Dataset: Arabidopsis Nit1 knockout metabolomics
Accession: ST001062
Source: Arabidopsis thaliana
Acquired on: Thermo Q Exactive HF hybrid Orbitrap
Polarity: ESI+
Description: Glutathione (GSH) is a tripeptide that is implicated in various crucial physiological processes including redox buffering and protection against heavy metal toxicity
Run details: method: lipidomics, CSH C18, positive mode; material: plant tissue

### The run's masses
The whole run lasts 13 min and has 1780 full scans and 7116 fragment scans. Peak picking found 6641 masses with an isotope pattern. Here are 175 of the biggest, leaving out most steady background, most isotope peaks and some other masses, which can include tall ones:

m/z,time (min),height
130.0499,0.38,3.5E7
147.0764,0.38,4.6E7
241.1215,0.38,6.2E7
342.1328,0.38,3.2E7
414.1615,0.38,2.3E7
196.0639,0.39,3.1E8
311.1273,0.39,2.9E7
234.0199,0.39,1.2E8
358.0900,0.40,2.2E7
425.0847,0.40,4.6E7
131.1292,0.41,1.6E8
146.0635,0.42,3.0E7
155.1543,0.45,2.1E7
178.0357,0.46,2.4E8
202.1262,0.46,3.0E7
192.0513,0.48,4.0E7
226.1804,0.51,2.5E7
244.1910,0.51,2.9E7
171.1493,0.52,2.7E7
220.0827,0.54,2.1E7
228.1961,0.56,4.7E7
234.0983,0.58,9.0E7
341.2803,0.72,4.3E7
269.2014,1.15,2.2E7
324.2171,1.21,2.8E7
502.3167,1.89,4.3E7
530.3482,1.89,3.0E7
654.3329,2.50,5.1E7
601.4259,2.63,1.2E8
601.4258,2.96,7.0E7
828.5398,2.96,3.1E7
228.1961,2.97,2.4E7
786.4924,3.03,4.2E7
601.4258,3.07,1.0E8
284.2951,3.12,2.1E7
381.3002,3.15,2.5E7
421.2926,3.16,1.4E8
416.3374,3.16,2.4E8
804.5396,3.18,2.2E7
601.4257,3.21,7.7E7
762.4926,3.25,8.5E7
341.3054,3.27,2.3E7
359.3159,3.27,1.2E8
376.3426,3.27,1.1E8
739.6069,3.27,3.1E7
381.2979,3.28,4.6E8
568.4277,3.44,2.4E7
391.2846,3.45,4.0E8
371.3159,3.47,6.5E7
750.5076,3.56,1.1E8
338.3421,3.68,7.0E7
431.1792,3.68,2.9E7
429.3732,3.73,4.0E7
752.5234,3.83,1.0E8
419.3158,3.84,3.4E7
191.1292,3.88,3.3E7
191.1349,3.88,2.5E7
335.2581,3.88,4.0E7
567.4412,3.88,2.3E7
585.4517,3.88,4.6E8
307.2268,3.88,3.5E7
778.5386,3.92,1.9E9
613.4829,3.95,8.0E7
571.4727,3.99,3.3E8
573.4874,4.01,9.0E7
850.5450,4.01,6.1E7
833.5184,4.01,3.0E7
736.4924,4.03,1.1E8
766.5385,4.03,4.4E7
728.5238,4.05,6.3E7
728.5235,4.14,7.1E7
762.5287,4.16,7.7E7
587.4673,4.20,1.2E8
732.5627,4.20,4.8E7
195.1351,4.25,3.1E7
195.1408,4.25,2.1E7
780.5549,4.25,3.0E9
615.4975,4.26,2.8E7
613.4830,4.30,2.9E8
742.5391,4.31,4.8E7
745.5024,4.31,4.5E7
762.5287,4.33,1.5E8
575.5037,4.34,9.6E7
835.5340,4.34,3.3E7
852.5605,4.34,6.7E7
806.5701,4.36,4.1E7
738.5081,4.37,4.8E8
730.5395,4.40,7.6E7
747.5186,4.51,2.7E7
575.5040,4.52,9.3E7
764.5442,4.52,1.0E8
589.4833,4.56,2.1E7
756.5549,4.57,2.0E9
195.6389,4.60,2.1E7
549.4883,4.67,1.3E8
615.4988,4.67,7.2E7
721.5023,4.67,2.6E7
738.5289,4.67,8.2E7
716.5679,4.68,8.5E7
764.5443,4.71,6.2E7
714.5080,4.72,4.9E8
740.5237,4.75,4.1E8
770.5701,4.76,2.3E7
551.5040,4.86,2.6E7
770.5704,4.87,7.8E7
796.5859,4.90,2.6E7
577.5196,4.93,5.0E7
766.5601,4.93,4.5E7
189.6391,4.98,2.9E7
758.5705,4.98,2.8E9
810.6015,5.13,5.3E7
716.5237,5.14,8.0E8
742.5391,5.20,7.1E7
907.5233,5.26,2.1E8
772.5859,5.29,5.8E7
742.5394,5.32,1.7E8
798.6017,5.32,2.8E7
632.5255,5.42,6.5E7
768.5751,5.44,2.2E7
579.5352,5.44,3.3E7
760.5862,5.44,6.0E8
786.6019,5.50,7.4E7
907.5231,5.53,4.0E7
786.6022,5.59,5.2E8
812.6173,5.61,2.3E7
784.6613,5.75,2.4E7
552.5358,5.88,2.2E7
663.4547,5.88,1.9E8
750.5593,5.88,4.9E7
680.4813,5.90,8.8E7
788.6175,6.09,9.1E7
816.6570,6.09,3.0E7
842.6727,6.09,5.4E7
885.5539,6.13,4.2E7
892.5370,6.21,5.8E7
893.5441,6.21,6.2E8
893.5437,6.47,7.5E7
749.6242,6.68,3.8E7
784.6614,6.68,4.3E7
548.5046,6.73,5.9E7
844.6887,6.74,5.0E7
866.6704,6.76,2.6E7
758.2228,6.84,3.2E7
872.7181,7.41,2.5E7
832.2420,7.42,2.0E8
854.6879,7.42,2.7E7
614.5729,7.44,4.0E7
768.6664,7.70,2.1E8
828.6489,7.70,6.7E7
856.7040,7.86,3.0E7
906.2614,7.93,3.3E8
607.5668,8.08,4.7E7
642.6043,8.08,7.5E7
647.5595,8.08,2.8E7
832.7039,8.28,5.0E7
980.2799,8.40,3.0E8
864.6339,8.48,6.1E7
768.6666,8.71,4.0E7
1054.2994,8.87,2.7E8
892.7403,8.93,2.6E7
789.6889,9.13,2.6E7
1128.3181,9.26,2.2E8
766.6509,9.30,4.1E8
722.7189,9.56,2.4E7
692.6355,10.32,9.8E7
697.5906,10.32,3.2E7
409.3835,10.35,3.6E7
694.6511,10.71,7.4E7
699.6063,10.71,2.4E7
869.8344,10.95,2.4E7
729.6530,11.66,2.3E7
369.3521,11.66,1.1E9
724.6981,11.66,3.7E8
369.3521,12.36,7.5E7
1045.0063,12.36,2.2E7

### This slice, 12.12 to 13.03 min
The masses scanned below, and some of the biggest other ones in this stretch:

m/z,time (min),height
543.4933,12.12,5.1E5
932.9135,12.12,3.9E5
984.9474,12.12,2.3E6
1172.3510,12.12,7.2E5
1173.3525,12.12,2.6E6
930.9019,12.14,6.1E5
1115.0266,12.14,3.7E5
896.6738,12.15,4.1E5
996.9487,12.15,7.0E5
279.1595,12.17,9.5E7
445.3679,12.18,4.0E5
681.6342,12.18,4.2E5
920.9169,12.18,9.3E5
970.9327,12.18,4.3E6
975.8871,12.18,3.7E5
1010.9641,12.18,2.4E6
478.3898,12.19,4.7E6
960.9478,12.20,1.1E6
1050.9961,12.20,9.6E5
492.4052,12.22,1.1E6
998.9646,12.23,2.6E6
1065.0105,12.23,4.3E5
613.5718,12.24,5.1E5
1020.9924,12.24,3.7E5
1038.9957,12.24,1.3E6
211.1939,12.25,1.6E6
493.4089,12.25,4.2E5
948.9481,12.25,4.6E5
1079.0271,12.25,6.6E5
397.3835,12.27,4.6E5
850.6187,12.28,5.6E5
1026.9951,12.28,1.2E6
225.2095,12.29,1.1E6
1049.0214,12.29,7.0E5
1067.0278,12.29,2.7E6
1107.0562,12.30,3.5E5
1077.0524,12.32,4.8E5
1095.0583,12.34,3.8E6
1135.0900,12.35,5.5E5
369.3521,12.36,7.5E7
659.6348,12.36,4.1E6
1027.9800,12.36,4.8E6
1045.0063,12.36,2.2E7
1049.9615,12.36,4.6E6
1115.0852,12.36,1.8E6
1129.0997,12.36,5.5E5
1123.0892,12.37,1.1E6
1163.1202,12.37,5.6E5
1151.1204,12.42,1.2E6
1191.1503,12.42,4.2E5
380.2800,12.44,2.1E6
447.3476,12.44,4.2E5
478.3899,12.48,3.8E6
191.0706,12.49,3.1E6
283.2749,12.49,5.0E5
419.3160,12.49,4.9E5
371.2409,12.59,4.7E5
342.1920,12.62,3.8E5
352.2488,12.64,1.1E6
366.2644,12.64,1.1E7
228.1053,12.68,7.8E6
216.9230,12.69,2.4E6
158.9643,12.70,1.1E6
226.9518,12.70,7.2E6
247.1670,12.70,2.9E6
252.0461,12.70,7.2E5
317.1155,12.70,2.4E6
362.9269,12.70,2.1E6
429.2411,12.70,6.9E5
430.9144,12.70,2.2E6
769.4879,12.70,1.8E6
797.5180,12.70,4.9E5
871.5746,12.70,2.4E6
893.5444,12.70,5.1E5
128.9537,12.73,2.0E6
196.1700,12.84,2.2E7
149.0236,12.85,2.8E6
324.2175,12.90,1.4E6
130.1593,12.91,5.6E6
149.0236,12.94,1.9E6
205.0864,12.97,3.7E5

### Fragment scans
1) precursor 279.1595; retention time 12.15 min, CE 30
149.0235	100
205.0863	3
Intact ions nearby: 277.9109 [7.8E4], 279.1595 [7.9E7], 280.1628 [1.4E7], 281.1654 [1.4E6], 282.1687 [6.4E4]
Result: [M+H]+ of C16H22O4; a weak lead is Dibutyl phthalate, CCCCOC(=O)c1ccccc1C(=O)OCCCC or something close to it. Confidence 0.61. Class: Benzene and substituted derivatives.
Structure candidates for C16H22O4 [M+H]+, most likely first:
  Dibutyl phthalate, CCCCOC(=O)c1ccccc1C(=O)OCCCC, p=0.48
  Diisobutyl phthalate, CC(C)COC(=O)c1ccccc1C(=O)OCC(C)C, p=0.07
  Octyl hydrogen phthalate, CCCCCCCCOC(=O)c1ccccc1C(=O)O, p=0.05
  other, p=0.40
Annotated peaks:
  149.0235 C8H5O3+ (loss of C8H18O)

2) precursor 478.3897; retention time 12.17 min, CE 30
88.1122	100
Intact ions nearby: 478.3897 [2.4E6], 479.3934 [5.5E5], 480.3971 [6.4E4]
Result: Best ion formula, uncertain: C29H52NO4+. Confidence 0.89. Class: Steroids and steroid derivatives. This scan alone may not settle the call.
Annotated peaks:
  88.1122 C5H14N+

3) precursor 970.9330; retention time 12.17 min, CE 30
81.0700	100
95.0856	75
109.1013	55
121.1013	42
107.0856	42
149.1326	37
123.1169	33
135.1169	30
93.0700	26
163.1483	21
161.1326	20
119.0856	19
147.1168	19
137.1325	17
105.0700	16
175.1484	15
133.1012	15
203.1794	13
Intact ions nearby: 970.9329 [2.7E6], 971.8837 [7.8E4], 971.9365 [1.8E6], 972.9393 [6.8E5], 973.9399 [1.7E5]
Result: Fragments with one fitting formula: 163.1483 C12H19+, 161.1326 C12H17+, 149.1326 C11H17+, 147.1168 C11H15+, 137.1325 C10H17+, 135.1169 C10H15+, 133.1012 C10H13+, 123.1169 C9H15+, 121.1013 C9H13+, 119.0856 C9H11+, 109.1013 C8H13+, 107.0856 C8H11+, 105.0700 C8H9+, 95.0856 C7H11+, 93.0700 C7H9+, 81.0700 C6H9+. No formula scored well. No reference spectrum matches.

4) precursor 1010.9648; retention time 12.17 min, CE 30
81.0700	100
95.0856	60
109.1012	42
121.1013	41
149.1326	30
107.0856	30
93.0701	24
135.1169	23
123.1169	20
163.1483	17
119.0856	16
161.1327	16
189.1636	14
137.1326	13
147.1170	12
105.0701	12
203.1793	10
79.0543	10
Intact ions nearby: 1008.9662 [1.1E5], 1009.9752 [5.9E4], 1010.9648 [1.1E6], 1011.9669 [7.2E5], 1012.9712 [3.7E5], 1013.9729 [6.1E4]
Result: Fragments with one fitting formula: 163.1483 C12H19+, 161.1327 C12H17+, 149.1326 C11H17+, 147.1170 C11H15+, 137.1326 C10H17+, 135.1169 C10H15+, 123.1169 C9H15+, 121.1013 C9H13+, 119.0856 C9H11+, 109.1012 C8H13+, 107.0856 C8H11+, 105.0701 C8H9+, 95.0856 C7H11+, 93.0701 C7H9+, 81.0700 C6H9+, 79.0543 C6H7+. No formula scored well. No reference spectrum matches.

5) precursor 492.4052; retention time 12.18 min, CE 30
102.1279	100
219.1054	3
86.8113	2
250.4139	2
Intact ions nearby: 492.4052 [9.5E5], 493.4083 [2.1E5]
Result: Best ion formula, uncertain: C30H54NO4+. This scan alone may not settle the call. Confidence 0.80.
Annotated peaks:
  102.1279 C6H16N+

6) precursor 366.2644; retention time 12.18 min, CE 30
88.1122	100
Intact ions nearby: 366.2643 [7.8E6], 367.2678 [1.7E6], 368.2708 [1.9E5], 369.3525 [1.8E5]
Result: The ion is C21H36NO4+. This scan alone may not settle the call. Confidence 0.93.
Annotated peaks:
  88.1122 C5H14N+

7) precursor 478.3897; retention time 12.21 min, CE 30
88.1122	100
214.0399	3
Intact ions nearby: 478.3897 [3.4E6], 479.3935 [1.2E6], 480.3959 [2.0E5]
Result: Best ion formula, uncertain: C29H52NO4+. Confidence 0.89. Class: Steroids and steroid derivatives. This scan alone may not settle the call.
Annotated peaks:
  88.1122 C5H14N+

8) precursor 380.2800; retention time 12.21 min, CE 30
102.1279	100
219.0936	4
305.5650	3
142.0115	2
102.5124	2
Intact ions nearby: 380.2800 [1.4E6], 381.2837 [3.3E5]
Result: The ion is C22H38NO4+. Confidence 0.91.
Annotated peaks:
  102.1279 C6H16N+

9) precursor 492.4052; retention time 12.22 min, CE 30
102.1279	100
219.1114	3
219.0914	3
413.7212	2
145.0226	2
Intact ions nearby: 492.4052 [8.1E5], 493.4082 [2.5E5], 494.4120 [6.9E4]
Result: Best ion formula, uncertain: C30H54NO4+. Confidence 0.50.
Annotated peaks:
  102.1279 C6H16N+

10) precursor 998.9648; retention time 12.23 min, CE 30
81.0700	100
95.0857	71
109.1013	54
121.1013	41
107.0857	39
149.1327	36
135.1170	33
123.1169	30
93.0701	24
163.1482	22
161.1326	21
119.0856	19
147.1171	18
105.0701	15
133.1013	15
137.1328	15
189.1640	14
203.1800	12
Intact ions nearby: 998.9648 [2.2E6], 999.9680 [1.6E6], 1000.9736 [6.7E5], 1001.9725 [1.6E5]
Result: Fragments with one fitting formula: 163.1482 C12H19+, 161.1326 C12H17+, 149.1327 C11H17+, 147.1171 C11H15+, 137.1328 C10H17+, 135.1170 C10H15+, 133.1013 C10H13+, 123.1169 C9H15+, 121.1013 C9H13+, 119.0856 C9H11+, 109.1013 C8H13+, 107.0857 C8H11+, 105.0701 C8H9+, 95.0857 C7H11+, 93.0701 C7H9+, 81.0700 C6H9+. No formula scored well. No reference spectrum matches.

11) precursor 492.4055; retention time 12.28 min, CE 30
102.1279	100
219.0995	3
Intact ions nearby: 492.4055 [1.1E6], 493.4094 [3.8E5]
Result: Best ion formula, uncertain: C30H54NO4+. This scan alone may not settle the call. Confidence 0.80.
Annotated peaks:
  102.1279 C6H16N+

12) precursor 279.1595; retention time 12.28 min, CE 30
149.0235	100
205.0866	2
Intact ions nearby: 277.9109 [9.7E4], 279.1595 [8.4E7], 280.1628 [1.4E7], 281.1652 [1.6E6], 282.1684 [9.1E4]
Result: [M+H]+ of C16H22O4; a weak lead is Dibutyl phthalate, CCCCOC(=O)c1ccccc1C(=O)OCCCC or something close to it. Confidence 0.61. Class: Benzene and substituted derivatives.
Structure candidates for C16H22O4 [M+H]+, most likely first:
  Dibutyl phthalate, CCCCOC(=O)c1ccccc1C(=O)OCCCC, p=0.47
  Diisobutyl phthalate, CC(C)COC(=O)c1ccccc1C(=O)OCC(C)C, p=0.07
  Octyl hydrogen phthalate, CCCCCCCCOC(=O)c1ccccc1C(=O)O, p=0.05
  other, p=0.41
Annotated peaks:
  149.0235 C8H5O3+ (loss of C8H18O)

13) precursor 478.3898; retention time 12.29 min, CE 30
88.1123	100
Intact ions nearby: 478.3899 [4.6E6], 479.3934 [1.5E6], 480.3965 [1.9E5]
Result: The ion is C29H52NO4+. Confidence 0.90. Class: Steroids and steroid derivatives. This scan alone may not settle the call.
Annotated peaks:
  88.1123 C5H14N+

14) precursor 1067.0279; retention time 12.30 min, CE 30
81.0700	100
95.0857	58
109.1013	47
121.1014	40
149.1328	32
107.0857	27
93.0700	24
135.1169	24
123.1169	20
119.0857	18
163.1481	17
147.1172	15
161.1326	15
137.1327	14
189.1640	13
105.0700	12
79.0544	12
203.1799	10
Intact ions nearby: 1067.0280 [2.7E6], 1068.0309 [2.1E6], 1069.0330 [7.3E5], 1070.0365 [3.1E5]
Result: Fragments with one fitting formula: 163.1481 C12H19+, 161.1326 C12H17+, 149.1328 C11H17+, 147.1172 C11H15+, 137.1327 C10H17+, 135.1169 C10H15+, 123.1169 C9H15+, 121.1014 C9H13+, 119.0857 C9H11+, 109.1013 C8H13+, 107.0857 C8H11+, 105.0700 C8H9+, 95.0857 C7H11+, 93.0700 C7H9+, 81.0700 C6H9+, 79.0544 C6H7+. No formula scored well. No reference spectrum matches.

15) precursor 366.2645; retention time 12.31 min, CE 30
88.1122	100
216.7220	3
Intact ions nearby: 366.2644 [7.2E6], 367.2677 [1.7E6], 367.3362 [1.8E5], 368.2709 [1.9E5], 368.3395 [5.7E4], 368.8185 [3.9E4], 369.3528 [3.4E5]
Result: The ion is C21H36NO4+. This scan alone may not settle the call. Confidence 0.93.
Annotated peaks:
  88.1122 C5H14N+

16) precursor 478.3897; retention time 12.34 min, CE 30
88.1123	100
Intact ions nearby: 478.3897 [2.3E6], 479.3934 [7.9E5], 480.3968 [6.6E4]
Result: Best ion formula, uncertain: C29H52NO4+. Confidence 0.88.
Annotated peaks:
  88.1123 C5H14N+

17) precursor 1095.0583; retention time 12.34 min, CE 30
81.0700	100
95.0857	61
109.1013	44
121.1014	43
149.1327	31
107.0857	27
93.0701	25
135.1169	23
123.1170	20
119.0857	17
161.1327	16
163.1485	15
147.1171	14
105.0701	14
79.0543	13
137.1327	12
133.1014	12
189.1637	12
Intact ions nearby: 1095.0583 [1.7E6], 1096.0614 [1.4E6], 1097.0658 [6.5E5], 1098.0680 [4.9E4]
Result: Fragments with one fitting formula: 163.1485 C12H19+, 161.1327 C12H17+, 149.1327 C11H17+, 147.1171 C11H15+, 137.1327 C10H17+, 135.1169 C10H15+, 133.1014 C10H13+, 123.1170 C9H15+, 121.1014 C9H13+, 119.0857 C9H11+, 109.1013 C8H13+, 107.0857 C8H11+, 105.0701 C8H9+, 95.0857 C7H11+, 93.0701 C7H9+, 81.0700 C6H9+, 79.0543 C6H7+. No formula scored well. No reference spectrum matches.

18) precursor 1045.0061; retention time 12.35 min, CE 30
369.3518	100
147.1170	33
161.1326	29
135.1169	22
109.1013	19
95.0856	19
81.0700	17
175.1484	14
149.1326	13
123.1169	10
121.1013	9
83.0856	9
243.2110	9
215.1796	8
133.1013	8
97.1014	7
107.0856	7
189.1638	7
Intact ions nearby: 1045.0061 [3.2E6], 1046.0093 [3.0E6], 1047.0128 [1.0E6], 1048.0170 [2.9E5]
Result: Fragments with one fitting formula: 161.1326 C12H17+, 149.1326 C11H17+, 147.1170 C11H15+, 135.1169 C10H15+, 133.1013 C10H13+, 123.1169 C9H15+, 121.1013 C9H13+, 109.1013 C8H13+, 107.0856 C8H11+, 97.1014 C7H13+, 95.0856 C7H11+, 83.0856 C6H11+, 81.0700 C6H9+. No formula scored well. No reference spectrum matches.

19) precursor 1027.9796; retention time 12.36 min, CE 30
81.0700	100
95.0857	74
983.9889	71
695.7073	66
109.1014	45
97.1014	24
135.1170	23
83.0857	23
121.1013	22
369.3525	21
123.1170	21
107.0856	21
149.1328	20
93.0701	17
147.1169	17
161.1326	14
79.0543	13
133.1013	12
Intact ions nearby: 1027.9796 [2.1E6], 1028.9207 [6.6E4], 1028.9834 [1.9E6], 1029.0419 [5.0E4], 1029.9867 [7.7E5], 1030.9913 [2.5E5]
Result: Precursor loses CO2 to 983.9889. Fragments with one fitting formula: 161.1326 C12H17+, 149.1328 C11H17+, 147.1169 C11H15+, 135.1170 C10H15+, 133.1013 C10H13+, 123.1170 C9H15+, 121.1013 C9H13+, 109.1014 C8H13+, 107.0856 C8H11+, 97.1014 C7H13+, 95.0857 C7H11+, 93.0701 C7H9+, 83.0857 C6H11+, 81.0700 C6H9+, 79.0543 C6H7+. No formula scored well. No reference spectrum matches.

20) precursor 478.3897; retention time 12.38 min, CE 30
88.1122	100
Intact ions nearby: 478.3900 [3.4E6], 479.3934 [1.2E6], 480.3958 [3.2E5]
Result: Best ion formula, uncertain: C29H52NO4+. This scan alone may not settle the call. Confidence 0.88.
Annotated peaks:
  88.1122 C5H14N+

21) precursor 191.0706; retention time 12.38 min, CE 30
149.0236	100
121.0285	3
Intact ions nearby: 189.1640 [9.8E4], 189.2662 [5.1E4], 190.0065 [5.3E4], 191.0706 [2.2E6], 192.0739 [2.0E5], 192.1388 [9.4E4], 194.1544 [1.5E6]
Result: The ion is C11H11O3+. Confidence 0.95.
Structure candidates for C11H12O4 [M+H-H2O]+, most likely first:
  2-propoxycarbonylbenzoic acid, CCCOC(=O)c1ccccc1C(=O)O, p=0.30
  other, p=0.70
Annotated peaks:
  149.0236 C8H5O3+ (loss of C3H6)

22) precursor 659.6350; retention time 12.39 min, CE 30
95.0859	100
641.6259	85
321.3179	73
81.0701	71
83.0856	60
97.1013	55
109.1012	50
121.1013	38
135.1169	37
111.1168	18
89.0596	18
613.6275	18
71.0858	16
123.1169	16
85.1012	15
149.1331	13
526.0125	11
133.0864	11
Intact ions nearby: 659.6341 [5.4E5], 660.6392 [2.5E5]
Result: A weak lead: FA 44:3;O, C44H82O3, [M+H]+. Confidence 0.52.
Annotated peaks:
  641.6259 C44H81O2+ (loss of H2O)
  613.6275 C43H81O+ (loss of CH2O2)
  149.1331 C11H17+
  135.1169 C10H15+
  123.1169 C9H15+
  121.1013 C9H13+
  111.1168 C8H15+
  109.1012 C8H13+
  97.1013 C7H13+
  95.0859 C7H11+
  85.1012 C6H13+
  83.0856 C6H11+
  81.0701 C6H9+
  71.0858 C5H11+

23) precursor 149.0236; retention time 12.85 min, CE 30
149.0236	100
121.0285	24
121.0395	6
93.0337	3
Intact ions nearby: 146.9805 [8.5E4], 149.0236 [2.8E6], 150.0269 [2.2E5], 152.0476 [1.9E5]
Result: The ion is C8H5O3+. Confidence 1.00.
Annotated peaks:
  149.0236 C8H5O3+ (precursor)
  121.0285 C7H5O2+ (loss of CO)
  93.0337 C6H5O+ (loss of C2O2)

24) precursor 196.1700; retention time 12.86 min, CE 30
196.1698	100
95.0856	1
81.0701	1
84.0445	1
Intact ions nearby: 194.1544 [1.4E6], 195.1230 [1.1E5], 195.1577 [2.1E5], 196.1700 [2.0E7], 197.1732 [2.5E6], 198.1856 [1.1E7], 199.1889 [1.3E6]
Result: The ion is C12H22NO+. Confidence 1.00.
Annotated peaks:
  196.1698 C12H22NO+ (precursor)
  95.0856 C7H11+ (loss of C5H11NO)
  84.0445 C4H6NO+ (loss of C8H16)
  81.0701 C6H9+ (loss of C6H13NO)

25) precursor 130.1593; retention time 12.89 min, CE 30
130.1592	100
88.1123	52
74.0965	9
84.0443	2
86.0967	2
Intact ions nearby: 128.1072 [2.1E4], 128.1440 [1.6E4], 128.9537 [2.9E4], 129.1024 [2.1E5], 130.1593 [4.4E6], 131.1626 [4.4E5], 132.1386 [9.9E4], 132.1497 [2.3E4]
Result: The ion is C8H20N+. Confidence 1.00. Class: Organonitrogen compounds.
Annotated peaks:
  130.1592 C8H20N+ (precursor)
  88.1123 C5H14N+ (loss of C3H6)
  74.0965 C4H12N+ (loss of C4H8)

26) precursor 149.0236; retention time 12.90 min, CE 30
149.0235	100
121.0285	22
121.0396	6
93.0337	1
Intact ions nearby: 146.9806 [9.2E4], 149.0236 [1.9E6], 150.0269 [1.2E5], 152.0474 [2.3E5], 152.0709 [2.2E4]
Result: The ion is C8H5O3+. Confidence 1.00.
Annotated peaks:
  149.0235 C8H5O3+ (precursor)
  121.0285 C7H5O2+ (loss of CO)
  93.0337 C6H5O+ (loss of C2O2)

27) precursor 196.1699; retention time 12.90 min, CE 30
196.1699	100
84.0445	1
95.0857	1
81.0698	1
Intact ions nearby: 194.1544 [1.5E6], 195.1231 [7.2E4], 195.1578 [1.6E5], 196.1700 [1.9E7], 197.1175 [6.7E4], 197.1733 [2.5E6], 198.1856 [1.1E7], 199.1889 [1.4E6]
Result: The ion is C12H22NO+. Confidence 1.00.
Annotated peaks:
  196.1699 C12H22NO+ (precursor)
  95.0857 C7H11+ (loss of C5H11NO)
  84.0445 C4H6NO+ (loss of C8H16)
  81.0698 C6H9+ (loss of C6H13NO)

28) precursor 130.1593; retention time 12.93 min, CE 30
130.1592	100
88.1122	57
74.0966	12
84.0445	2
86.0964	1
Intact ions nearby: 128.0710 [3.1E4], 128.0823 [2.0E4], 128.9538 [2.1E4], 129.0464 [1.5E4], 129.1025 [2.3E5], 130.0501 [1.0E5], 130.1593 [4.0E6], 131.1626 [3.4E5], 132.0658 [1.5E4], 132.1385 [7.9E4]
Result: The ion is C8H20N+. Confidence 1.00.
Annotated peaks:
  130.1592 C8H20N+ (precursor)
  88.1122 C5H14N+ (loss of C3H6)
  74.0966 C4H12N+ (loss of C4H8)

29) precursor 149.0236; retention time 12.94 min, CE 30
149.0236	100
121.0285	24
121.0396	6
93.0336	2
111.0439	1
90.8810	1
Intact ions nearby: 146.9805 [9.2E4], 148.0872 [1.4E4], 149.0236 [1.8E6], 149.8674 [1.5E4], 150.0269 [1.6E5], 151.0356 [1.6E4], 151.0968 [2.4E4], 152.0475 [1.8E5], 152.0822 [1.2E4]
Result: The ion is C8H5O3+. Confidence 1.00.
Annotated peaks:
  149.0236 C8H5O3+ (precursor)
  121.0285 C7H5O2+ (loss of CO)
  93.0336 C6H5O+ (loss of C2O2)

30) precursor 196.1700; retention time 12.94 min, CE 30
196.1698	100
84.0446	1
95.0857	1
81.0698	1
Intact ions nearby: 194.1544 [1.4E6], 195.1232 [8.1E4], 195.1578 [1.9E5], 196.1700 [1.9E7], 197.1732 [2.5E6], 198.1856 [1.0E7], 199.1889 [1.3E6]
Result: The ion is C12H22NO+. Confidence 1.00.
Annotated peaks:
  196.1698 C12H22NO+ (precursor)
  95.0857 C7H11+ (loss of C5H11NO)
  84.0446 C4H6NO+ (loss of C8H16)
  81.0698 C6H9+ (loss of C6H13NO)

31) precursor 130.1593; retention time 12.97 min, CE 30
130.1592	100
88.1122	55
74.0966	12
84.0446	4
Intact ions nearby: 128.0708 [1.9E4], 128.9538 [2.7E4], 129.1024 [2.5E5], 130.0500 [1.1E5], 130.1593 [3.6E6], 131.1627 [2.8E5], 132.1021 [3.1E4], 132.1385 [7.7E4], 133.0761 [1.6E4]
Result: The ion is C8H20N+. Confidence 1.00. Class: Organonitrogen compounds.
Annotated peaks:
  130.1592 C8H20N+ (precursor)
  88.1122 C5H14N+ (loss of C3H6)
  74.0966 C4H12N+ (loss of C4H8)

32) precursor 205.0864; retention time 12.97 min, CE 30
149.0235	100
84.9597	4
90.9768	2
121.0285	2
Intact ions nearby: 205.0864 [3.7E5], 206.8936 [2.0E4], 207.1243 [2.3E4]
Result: The ion is C12H13O3+. Confidence 0.96.
Annotated peaks:
  149.0235 C8H5O3+ (loss of C4H8)

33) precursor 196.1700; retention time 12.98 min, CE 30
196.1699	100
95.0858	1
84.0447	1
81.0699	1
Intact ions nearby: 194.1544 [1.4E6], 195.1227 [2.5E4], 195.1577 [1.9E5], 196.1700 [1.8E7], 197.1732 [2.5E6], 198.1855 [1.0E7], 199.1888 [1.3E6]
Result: The ion is C12H22NO+. Confidence 1.00.
Annotated peaks:
  196.1699 C12H22NO+ (precursor)
  95.0858 C7H11+ (loss of C5H11NO)
  84.0447 C4H6NO+ (loss of C8H16)
  81.0699 C6H9+ (loss of C6H13NO)

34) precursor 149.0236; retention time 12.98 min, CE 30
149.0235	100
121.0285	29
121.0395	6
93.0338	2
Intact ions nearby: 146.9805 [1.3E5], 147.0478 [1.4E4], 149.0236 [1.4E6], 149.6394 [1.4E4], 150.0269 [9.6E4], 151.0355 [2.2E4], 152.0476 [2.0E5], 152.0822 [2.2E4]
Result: The ion is C8H5O3+. Confidence 1.00.
Annotated peaks:
  149.0235 C8H5O3+ (precursor)
  121.0285 C7H5O2+ (loss of CO)
  93.0338 C6H5O+ (loss of C2O2)

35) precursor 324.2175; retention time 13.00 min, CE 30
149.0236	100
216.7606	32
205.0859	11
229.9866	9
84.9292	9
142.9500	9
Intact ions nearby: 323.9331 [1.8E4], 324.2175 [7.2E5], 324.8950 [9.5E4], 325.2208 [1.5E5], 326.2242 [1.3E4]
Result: The ion is C18H30NO4+. Confidence 0.96. Class: Benzene and substituted derivatives.
Annotated peaks:
  149.0236 C8H5O3+

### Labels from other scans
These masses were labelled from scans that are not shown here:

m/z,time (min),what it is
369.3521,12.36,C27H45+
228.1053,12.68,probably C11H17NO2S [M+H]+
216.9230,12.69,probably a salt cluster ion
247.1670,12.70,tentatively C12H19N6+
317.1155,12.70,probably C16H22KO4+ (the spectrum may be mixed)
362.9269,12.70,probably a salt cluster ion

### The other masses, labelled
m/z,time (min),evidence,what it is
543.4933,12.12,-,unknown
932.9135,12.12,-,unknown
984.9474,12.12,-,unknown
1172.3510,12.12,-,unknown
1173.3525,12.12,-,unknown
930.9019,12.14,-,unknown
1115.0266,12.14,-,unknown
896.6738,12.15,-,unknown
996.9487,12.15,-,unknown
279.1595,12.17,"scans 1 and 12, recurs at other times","tentatively Dibutyl phthalate or an isomer, C16H22O4 [M+H]+, usually a lab contaminant (perhaps background, or a peak's tail)"
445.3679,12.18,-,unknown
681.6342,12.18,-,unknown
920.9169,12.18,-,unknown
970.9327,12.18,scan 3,unknown
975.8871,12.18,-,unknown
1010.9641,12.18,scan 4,unknown
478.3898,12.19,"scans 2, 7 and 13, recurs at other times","tentatively C29H52NO4+ (perhaps background, or a peak's tail)"
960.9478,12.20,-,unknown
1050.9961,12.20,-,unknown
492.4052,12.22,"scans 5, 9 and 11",tentatively C30H54NO4+
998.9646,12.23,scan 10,unknown
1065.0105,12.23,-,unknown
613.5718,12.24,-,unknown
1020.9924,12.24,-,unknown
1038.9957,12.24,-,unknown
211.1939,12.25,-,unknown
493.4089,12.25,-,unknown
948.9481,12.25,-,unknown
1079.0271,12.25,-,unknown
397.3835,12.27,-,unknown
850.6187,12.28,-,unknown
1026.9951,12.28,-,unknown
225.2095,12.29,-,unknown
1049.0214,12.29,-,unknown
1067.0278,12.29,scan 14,unknown
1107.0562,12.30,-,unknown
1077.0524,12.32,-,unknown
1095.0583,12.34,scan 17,unknown
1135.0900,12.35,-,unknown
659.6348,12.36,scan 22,"tentatively FA 44:3;O, C44H82O3 [M+H]+"
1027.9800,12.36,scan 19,unknown
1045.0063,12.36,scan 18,unknown
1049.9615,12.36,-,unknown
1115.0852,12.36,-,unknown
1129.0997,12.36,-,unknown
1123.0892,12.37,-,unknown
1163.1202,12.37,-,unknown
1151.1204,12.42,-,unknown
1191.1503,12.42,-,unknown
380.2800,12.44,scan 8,C22H38NO4+
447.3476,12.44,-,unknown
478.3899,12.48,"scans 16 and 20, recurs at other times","tentatively C29H52NO4+ (perhaps background, or a peak's tail)"
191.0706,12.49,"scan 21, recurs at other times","C11H11O3+ (perhaps background, or a peak's tail)"
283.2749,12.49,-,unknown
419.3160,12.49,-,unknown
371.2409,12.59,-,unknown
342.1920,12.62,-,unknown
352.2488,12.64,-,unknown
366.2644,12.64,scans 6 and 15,probably C21H36NO4+
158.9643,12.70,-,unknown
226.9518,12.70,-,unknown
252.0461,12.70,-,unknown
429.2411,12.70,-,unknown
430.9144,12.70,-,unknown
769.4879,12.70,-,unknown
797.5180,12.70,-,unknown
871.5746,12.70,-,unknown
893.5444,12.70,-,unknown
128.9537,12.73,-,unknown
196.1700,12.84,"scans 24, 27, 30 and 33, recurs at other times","C12H22NO+ (perhaps background, or a peak's tail)"
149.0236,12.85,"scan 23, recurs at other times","C8H5O3+ (perhaps background, or a peak's tail)"
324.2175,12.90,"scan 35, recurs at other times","C18H30NO4+ (perhaps background, or a peak's tail)"
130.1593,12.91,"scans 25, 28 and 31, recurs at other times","C8H20N+ (perhaps background, or a peak's tail)"
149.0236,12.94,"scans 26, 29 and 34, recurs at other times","C8H5O3+ (perhaps background, or a peak's tail)"
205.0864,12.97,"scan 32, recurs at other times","C12H13O3+ (perhaps background, or a peak's tail)"